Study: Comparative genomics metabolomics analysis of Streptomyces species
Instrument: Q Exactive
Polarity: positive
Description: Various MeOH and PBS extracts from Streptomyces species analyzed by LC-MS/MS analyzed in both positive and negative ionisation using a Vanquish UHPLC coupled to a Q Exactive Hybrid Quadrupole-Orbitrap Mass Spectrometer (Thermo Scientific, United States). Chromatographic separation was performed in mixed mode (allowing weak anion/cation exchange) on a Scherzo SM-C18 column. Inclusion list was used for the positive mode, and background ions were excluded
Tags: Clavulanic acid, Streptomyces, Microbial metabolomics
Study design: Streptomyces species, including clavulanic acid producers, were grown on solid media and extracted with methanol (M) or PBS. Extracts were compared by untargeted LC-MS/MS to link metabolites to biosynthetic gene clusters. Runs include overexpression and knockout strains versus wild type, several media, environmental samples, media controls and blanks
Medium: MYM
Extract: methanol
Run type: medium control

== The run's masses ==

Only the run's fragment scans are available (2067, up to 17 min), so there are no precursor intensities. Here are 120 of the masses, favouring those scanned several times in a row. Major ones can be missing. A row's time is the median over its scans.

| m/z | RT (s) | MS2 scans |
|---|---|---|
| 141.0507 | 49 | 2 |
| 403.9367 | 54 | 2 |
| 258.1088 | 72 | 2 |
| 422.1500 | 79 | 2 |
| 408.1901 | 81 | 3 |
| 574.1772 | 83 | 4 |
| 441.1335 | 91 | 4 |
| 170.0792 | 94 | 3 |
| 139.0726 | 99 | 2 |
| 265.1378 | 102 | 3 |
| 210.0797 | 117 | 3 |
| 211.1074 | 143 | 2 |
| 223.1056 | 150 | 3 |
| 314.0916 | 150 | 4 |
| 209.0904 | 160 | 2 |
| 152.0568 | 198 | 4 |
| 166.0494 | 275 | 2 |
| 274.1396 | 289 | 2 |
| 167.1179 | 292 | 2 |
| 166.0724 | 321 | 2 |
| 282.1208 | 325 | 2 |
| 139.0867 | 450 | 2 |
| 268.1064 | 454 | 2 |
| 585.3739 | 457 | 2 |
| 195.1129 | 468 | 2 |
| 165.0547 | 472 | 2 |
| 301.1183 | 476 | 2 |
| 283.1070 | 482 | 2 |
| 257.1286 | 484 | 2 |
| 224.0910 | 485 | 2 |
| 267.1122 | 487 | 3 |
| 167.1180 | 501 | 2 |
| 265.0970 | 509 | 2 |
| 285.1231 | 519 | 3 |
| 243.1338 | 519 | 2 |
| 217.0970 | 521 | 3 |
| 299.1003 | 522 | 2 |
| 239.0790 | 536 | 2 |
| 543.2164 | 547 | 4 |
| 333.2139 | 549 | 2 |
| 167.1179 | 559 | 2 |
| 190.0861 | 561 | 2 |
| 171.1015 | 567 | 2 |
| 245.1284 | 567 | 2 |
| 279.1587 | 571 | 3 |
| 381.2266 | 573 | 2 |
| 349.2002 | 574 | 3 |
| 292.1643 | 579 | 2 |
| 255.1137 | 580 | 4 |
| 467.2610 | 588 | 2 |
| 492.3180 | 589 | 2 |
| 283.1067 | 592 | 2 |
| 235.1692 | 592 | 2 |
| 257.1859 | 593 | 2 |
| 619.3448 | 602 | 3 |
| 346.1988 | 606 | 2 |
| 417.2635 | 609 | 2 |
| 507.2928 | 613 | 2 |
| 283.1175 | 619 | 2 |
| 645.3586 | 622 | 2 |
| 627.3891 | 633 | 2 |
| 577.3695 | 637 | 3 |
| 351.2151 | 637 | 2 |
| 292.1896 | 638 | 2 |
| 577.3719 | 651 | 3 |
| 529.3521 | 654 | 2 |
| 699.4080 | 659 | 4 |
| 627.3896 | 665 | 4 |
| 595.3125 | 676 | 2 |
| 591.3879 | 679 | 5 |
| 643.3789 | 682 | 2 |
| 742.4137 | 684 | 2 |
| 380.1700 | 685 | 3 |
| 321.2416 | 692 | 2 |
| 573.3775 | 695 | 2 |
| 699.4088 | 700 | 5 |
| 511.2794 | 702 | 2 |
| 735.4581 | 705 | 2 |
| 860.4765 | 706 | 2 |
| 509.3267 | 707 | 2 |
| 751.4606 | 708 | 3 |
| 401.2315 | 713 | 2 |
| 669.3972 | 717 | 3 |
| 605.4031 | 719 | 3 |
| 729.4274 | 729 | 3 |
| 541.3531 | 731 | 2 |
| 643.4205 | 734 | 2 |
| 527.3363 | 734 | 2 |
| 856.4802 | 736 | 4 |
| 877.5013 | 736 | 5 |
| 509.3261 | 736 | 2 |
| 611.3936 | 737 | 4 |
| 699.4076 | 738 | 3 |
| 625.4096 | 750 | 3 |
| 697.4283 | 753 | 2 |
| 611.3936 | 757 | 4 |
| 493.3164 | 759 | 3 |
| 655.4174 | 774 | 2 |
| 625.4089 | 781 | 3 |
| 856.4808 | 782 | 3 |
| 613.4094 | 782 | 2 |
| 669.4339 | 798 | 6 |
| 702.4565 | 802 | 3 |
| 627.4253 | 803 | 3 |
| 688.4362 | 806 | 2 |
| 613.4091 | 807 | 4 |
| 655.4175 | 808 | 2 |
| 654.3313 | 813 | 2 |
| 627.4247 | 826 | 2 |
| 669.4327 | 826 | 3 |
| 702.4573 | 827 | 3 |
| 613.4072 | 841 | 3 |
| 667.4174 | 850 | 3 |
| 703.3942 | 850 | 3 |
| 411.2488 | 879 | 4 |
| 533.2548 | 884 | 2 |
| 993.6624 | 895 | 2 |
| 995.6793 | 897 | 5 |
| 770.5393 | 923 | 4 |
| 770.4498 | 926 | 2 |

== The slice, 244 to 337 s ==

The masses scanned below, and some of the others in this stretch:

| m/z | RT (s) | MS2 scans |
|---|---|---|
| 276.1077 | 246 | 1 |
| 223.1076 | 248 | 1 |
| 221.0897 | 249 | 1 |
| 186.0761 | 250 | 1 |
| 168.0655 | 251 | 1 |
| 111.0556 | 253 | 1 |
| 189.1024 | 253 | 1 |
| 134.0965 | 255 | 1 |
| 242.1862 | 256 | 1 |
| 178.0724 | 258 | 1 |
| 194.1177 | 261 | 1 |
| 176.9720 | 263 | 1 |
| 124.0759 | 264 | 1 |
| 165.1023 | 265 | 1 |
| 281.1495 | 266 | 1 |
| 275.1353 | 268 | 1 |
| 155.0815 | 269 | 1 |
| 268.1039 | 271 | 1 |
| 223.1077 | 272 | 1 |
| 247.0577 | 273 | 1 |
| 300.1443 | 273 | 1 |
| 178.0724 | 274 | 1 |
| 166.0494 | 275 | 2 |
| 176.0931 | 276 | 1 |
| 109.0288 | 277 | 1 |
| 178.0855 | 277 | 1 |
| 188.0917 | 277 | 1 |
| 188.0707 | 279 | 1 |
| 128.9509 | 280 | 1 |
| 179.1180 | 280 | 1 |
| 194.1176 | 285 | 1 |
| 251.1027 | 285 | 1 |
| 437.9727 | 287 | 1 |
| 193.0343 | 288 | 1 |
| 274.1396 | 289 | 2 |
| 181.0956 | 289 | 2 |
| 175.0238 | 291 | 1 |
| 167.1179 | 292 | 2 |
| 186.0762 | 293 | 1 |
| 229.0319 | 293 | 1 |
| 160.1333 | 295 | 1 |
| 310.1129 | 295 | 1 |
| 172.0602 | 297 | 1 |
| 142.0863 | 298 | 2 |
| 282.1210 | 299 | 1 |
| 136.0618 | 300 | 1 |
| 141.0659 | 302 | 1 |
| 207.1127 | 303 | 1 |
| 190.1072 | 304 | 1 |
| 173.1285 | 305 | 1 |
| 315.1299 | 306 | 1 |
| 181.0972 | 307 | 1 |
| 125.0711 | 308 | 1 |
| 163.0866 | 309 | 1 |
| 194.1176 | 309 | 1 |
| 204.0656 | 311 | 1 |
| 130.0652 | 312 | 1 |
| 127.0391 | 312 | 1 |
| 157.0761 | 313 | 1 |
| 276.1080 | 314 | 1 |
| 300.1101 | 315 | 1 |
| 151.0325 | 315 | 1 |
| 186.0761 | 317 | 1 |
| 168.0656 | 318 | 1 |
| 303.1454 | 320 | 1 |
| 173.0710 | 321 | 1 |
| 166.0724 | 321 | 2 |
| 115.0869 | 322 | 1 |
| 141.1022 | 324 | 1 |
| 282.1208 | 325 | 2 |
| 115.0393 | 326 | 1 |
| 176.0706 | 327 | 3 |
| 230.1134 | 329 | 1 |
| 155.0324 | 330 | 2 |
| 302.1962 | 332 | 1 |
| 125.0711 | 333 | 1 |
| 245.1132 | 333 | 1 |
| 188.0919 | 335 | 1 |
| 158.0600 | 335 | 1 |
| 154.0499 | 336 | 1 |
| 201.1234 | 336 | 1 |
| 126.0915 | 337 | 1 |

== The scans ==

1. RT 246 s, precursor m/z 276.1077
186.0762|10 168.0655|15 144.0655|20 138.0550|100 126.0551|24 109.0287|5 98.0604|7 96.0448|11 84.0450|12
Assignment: The ion is C11H18NO7+.
Peaks: 84.0450 = C4H6NO+; 96.0448 = C5H6NO+; 98.0604 = C5H8NO+; 109.0287 = C6H5O2+; 126.0551 = C6H8NO2+; 138.0550 = C7H8NO2+; 144.0655 = C6H10NO3+; 168.0655 = C8H10NO3+; 186.0762 = C8H12NO4+

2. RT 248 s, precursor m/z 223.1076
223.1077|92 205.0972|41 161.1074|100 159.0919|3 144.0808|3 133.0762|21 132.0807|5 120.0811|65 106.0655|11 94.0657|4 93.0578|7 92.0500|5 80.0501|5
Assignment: Ion C11H15N2O3+, likely [M+H]+ of C11H14N2O3; structure open.
Peaks: 80.0501 = C5H6N+; 92.0500 = C6H6N+; 106.0655 = C7H8N+; 120.0811 = C8H10N+; 132.0807 = C9H10N+; 133.0762 = C8H9N2+; 161.1074 = C10H13N2+; 205.0972 = C11H13N2O2+; 223.1077 = C11H15N2O3+ (precursor)

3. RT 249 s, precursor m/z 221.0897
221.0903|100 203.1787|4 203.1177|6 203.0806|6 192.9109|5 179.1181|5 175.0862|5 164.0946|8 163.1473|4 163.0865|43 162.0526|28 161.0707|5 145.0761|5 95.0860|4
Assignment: The ion is C9H14N2NaO3+. This ion alone may not settle the call.
Peaks: 95.0860 = C7H11+; 145.0761 = C9H9N2+; 161.0707 = C9H9N2O+; 162.0526 = C7H9NNaO2+; 163.0865 = C9H11N2O+; 164.0946 = C9H12N2O+•; 221.0903 = C9H14N2NaO3+ (precursor)

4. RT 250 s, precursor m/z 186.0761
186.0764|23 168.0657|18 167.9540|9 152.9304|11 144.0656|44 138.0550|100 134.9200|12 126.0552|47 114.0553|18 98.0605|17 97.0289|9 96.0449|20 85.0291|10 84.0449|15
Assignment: The ion is C8H12NO4+.
Peaks: 84.0449 = C4H6NO+; 85.0291 = C4H5O2+; 96.0449 = C5H6NO+; 97.0289 = C5H5O2+; 98.0605 = C5H8NO+; 114.0553 = C5H8NO2+; 126.0552 = C6H8NO2+; 138.0550 = C7H8NO2+; 144.0656 = C6H10NO3+; 168.0657 = C8H10NO3+; 186.0764 = C8H12NO4+ (precursor)

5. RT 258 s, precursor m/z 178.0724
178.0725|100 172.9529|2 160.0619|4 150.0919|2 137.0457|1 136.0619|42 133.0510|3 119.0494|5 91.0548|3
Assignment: Ion C7H8N5O+, likely [M+H]+ of C7H7N5O; structure open.
Peaks: 133.0510 = C6H5N4+; 136.0619 = C5H6N5+; 160.0619 = C7H6N5+; 178.0725 = C7H8N5O+ (precursor)

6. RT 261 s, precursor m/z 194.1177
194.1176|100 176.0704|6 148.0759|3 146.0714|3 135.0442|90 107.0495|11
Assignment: The ion is C11H16NO2+.
Peaks: 107.0495 = C7H7O+; 135.0442 = C8H7O2+; 194.1176 = C11H16NO2+ (precursor)

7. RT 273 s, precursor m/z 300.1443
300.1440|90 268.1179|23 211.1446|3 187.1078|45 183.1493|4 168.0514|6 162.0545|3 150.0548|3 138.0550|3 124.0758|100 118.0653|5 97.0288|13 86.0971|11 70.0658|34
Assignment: Tentative composition C14H22NO6+.
Peaks: 70.0658 = C4H8N+; 86.0971 = C5H12N+; 97.0288 = C5H5O2+; 118.0653 = C8H8N+; 124.0758 = C7H10NO+; 168.0514 = C4H10NO6+; 268.1179 = C13H18NO5+; 300.1440 = C14H22NO6+ (precursor)

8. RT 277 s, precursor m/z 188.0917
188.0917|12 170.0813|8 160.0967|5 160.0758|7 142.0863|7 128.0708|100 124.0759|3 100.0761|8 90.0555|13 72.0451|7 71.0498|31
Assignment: Ion C8H14NO4+, likely [M+H]+ of C8H13NO4; structure open.
Peaks: 71.0498 = C4H7O+; 72.0451 = C3H6NO+; 90.0555 = C3H8NO2+; 100.0761 = C5H10NO+; 128.0708 = C6H10NO2+; 142.0863 = C7H12NO2+; 160.0967 = C7H14NO3+; 170.0813 = C8H12NO3+; 188.0917 = C8H14NO4+ (precursor)

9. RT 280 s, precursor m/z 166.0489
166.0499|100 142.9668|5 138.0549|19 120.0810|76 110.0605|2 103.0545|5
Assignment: Losses from the precursor: CO to 138.0549. Low-mass fragments fit 138.0549 C7H8NO2+, 103.0545 C8H7+.

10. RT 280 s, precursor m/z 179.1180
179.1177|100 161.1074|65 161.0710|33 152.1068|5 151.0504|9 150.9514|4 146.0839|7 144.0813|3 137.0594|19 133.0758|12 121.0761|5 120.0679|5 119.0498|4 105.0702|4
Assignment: The ion is C10H15N2O+.
Peaks: 105.0702 = C8H9+; 119.0498 = C8H7O+; 121.0761 = C7H9N2+; 133.0758 = C8H9N2+; 144.0813 = C10H10N+; 146.0839 = C9H10N2+•; 152.1068 = C9H14NO+; 161.1074 = C10H13N2+; 179.1177 = C10H15N2O+ (precursor)

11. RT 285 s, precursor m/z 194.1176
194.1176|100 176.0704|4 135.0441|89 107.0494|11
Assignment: The ion is C11H16NO2+.
Peaks: 107.0494 = C7H7O+; 135.0441 = C8H7O2+; 194.1176 = C11H16NO2+ (precursor)

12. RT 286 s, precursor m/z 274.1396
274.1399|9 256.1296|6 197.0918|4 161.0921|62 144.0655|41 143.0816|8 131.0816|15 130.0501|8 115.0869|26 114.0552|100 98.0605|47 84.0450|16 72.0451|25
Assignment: Ion C11H20N3O5+, likely [M+H]+ of C11H19N3O5; structure open.
Ranked candidates for C11H19N3O5 [M+H]+: CNC(=O)CCC(NC(=O)CCNC(C)=O)C(=O)O (in silico), p=13%; CC(=O)NC(C)C(=O)NC(C)C(=O)NC(C)C(=O)O, p=12%; none of these, p=75%
Peaks: 72.0451 = C3H6NO+; 84.0450 = C4H6NO+; 98.0605 = C5H8NO+; 114.0552 = C5H8NO2+; 115.0869 = C5H11N2O+; 130.0501 = C5H8NO3+; 131.0816 = C5H11N2O2+; 143.0816 = C6H11N2O2+; 144.0655 = C6H10NO3+; 161.0921 = C6H13N2O3+; 256.1296 = C11H18N3O4+; 274.1399 = C11H20N3O5+ (precursor)

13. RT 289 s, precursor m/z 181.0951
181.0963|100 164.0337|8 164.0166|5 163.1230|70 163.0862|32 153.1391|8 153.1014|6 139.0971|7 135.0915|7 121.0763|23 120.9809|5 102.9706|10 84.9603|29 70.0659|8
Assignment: Tentative composition C7H14N2NaO2+. This ion alone may not settle the call.

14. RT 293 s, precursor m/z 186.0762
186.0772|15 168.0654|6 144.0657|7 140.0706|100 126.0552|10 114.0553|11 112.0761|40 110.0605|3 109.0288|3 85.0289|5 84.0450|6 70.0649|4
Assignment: The ion is C8H12NO4+.
Peaks: 84.0450 = C4H6NO+; 85.0289 = C4H5O2+; 112.0761 = C6H10NO+; 114.0553 = C5H8NO2+; 126.0552 = C6H8NO2+; 140.0706 = C7H10NO2+; 144.0657 = C6H10NO3+; 168.0654 = C8H10NO3+; 186.0772 = C8H12NO4+ (precursor)

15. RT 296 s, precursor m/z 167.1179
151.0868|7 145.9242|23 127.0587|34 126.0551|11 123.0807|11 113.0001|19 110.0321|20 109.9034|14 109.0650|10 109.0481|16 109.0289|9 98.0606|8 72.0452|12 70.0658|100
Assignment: Tentative composition C9H15N2O+. Much of the strong signal is not assigned to this ion.

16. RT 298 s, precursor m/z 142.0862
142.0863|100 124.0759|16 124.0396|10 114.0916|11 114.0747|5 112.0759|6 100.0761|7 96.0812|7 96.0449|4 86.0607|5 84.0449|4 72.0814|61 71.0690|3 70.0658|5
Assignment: The ion is C7H12NO2+.
Peaks: 70.0658 = C4H8N+; 72.0814 = C4H10N+; 84.0449 = C4H6NO+; 86.0607 = C4H8NO+; 96.0449 = C5H6NO+; 96.0812 = C6H10N+; 100.0761 = C5H10NO+; 112.0759 = C6H10NO+; 114.0916 = C6H12NO+; 124.0759 = C7H10NO+; 142.0863 = C7H12NO2+ (precursor)

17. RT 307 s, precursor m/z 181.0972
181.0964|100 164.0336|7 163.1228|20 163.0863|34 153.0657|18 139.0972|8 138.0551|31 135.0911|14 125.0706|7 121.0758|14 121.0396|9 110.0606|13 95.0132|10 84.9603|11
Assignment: The ion is C9H13N2O2+.
Peaks: 95.0132 = C5H3O2+; 110.0606 = C6H8NO+; 121.0396 = C6H5N2O+; 121.0758 = C7H9N2+; 125.0706 = C6H9N2O+; 135.0911 = C8H11N2+; 138.0551 = C7H8NO2+; 153.0657 = C7H9N2O2+; 163.0863 = C9H11N2O+; 181.0964 = C9H13N2O2+ (precursor)

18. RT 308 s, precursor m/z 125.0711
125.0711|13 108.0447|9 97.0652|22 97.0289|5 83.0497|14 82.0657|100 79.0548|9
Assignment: The ion is C6H9N2O+.
Peaks: 82.0657 = C5H8N+; 83.0497 = C5H7O+; 108.0447 = C6H6NO+; 125.0711 = C6H9N2O+ (precursor)

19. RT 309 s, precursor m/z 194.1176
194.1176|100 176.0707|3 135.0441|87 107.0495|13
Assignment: The ion is C11H16NO2+.
Peaks: 107.0495 = C7H7O+; 135.0441 = C8H7O2+; 194.1176 = C11H16NO2+ (precursor)

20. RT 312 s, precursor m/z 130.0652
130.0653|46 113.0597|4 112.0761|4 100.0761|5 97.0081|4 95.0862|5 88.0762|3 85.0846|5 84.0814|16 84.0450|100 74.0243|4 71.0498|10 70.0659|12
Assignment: Tentative composition C9H8N+. This spectrum alone may not be enough to confirm it. Much of the strong signal is not assigned to this ion.

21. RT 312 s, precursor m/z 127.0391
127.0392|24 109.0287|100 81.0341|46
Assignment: The ion is C6H7O3+.
Peaks: 81.0341 = C5H5O+; 109.0287 = C6H5O2+; 127.0392 = C6H7O3+ (precursor)

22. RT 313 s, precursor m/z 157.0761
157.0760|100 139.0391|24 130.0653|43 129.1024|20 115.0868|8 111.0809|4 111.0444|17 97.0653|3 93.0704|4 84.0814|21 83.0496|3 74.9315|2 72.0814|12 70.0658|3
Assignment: Ion C10H9N2+, likely [M+H]+ of C10H8N2; structure open.

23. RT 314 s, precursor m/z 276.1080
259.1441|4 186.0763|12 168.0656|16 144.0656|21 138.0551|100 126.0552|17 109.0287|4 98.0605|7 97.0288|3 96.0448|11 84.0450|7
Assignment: The ion is C11H18NO7+.
Peaks: 84.0450 = C4H6NO+; 96.0448 = C5H6NO+; 98.0605 = C5H8NO+; 109.0287 = C6H5O2+; 126.0552 = C6H8NO2+; 138.0551 = C7H8NO2+; 144.0656 = C6H10NO3+; 168.0656 = C8H10NO3+; 186.0763 = C8H12NO4+

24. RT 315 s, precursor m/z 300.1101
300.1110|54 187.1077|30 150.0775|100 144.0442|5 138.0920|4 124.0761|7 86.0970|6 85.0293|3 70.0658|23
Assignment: Low-mass fragments fit 150.0775 C6H8N5+, 124.0761 C7H10NO+, 86.0970 C5H12N+, 70.0658 C4H8N+.

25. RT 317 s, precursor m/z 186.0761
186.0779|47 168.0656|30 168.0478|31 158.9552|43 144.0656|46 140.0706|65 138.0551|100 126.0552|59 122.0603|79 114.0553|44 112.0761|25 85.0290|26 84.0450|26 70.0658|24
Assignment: The ion is C8H12NO4+. This scan alone may not settle the call.
Peaks: 70.0658 = C4H8N+; 84.0450 = C4H6NO+; 85.0290 = C4H5O2+; 112.0761 = C6H10NO+; 114.0553 = C5H8NO2+; 122.0603 = C7H8NO+; 126.0552 = C6H8NO2+; 138.0551 = C7H8NO2+; 140.0706 = C7H10NO2+; 144.0656 = C6H10NO3+; 168.0656 = C8H10NO3+; 186.0779 = C8H12NO4+ (precursor)

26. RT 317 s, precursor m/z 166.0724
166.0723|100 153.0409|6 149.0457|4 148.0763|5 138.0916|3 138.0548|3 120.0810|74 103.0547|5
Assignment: Tentative composition C6H8N5O+.

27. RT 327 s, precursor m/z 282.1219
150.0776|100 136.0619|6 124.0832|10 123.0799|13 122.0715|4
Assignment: Low-mass fragments fit 150.0776 C6H8N5+, 136.0619 C5H6N5+.

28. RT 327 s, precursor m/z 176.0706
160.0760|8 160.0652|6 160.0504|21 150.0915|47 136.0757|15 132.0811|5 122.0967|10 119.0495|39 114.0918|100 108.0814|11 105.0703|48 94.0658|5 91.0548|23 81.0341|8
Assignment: Tentative composition C10H10NO2+.

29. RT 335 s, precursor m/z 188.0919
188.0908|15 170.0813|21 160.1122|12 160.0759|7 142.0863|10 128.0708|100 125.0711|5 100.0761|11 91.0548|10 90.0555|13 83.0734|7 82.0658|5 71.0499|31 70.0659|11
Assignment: Ion C8H14NO4+, likely [M+H]+ of C8H13NO4; structure open.
Peaks: 70.0659 = C4H8N+; 71.0499 = C4H7O+; 82.0658 = C5H8N+; 90.0555 = C3H8NO2+; 91.0548 = C7H7+; 100.0761 = C5H10NO+; 128.0708 = C6H10NO2+; 142.0863 = C7H12NO2+; 170.0813 = C8H12NO3+; 188.0908 = C8H14NO4+ (precursor)

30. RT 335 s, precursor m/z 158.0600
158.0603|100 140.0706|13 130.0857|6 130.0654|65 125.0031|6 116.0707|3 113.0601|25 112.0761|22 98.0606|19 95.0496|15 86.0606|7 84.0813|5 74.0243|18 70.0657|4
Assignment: Tentative composition C10H8NO+.

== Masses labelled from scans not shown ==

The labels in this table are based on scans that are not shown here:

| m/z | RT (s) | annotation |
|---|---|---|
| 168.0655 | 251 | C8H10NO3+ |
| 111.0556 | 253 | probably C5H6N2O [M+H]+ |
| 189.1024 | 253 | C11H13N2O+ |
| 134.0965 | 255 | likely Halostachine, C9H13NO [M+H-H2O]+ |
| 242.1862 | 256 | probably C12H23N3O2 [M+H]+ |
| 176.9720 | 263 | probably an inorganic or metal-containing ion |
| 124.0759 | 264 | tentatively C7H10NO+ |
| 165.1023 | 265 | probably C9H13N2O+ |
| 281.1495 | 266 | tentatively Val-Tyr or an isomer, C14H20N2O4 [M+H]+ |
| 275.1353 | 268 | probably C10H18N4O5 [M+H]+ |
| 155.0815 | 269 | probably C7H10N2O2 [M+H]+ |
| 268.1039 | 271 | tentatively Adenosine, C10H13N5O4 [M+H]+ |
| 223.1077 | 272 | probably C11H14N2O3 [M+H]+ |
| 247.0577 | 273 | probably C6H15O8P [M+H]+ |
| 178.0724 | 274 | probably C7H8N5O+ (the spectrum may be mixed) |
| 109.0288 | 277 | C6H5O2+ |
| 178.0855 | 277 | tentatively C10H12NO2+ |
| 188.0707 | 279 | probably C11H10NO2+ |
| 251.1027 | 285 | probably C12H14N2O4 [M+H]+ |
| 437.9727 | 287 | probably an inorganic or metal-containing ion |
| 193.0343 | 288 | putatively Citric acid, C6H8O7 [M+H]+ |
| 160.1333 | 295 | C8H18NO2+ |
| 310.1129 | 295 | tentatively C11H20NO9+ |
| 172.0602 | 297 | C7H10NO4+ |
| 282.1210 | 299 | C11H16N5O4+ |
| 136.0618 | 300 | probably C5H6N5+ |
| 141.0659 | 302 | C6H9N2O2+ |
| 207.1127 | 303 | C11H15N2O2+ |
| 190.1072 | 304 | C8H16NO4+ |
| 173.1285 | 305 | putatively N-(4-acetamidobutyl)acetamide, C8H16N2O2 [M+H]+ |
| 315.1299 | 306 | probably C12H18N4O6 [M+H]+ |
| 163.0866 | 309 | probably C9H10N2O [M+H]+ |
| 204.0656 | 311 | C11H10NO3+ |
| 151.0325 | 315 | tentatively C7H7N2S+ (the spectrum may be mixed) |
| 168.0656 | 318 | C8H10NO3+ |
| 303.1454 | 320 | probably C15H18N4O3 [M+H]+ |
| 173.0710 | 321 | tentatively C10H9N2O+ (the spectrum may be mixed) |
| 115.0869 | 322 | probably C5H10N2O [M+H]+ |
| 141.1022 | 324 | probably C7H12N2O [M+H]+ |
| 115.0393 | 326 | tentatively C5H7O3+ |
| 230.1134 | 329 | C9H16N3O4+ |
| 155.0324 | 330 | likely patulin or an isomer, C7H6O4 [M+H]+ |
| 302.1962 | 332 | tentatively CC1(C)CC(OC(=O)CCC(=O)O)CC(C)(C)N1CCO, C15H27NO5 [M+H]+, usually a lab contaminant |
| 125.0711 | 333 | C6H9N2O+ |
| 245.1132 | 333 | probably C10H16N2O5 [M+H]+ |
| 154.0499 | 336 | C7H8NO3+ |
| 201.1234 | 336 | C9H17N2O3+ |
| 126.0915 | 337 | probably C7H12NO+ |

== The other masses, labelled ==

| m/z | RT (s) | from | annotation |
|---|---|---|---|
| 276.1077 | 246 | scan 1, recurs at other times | C11H18NO7+ (perhaps background, or a peak's tail) |
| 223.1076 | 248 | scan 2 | probably C11H14N2O3 [M+H]+ |
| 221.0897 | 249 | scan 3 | probably C9H14N2NaO3+ |
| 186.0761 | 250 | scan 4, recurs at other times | C8H12NO4+ (perhaps background, or a peak's tail) |
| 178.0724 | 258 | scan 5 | probably C7H7N5O [M+H]+ |
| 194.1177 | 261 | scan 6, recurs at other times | C11H16NO2+ (perhaps background, or a peak's tail) |
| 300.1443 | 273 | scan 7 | tentatively C14H22NO6+ |
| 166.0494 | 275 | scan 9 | unlabelled |
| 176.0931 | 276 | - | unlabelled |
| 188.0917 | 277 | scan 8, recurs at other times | probably C8H13NO4 [M+H]+ (perhaps background, or a peak's tail) |
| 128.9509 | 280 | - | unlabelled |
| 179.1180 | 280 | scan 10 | C10H15N2O+ |
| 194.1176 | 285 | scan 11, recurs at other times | C11H16NO2+ (perhaps background, or a peak's tail) |
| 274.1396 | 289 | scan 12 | probably C11H19N3O5 [M+H]+ |
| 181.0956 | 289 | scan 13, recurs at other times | tentatively C7H14N2NaO2+ (perhaps background, or a peak's tail) |
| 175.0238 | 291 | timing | probably [M+H-H2O]+ of the molecule that gives 193.0343 (putatively Citric acid) |
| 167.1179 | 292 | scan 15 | tentatively C9H15N2O+ (the spectrum may be mixed) |
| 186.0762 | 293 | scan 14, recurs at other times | C8H12NO4+ (perhaps background, or a peak's tail) |
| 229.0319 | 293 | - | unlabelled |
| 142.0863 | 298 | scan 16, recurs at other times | C7H12NO2+ (perhaps background, or a peak's tail) |
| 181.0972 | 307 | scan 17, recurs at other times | C9H13N2O2+ (perhaps background, or a peak's tail) |
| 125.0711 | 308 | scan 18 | C6H9N2O+ |
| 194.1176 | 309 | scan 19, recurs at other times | C11H16NO2+ (perhaps background, or a peak's tail) |
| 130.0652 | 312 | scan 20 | tentatively C9H8N+ (the spectrum may be mixed) |
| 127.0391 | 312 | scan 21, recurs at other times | C6H7O3+ (perhaps background, or a peak's tail) |
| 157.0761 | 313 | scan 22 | probably C10H8N2 [M+H]+ |
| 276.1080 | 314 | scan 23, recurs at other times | C11H18NO7+ (perhaps background, or a peak's tail) |
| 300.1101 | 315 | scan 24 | unlabelled |
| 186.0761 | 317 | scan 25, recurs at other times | probably C8H12NO4+ (perhaps background, or a peak's tail) |
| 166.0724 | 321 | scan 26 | tentatively C6H8N5O+ |
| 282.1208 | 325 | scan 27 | unlabelled |
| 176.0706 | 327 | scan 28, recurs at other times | tentatively C10H10NO2+ (perhaps background, or a peak's tail) |
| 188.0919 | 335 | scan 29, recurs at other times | probably C8H13NO4 [M+H]+ (perhaps background, or a peak's tail) |
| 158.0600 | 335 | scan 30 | tentatively C10H8NO+ |

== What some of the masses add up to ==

- At 288 s, 2 masses probably come from one molecule, putatively Citric acid (C6H8O7): 193.0343 [M+H]+ and 175.0238 [M+H-H2O]+.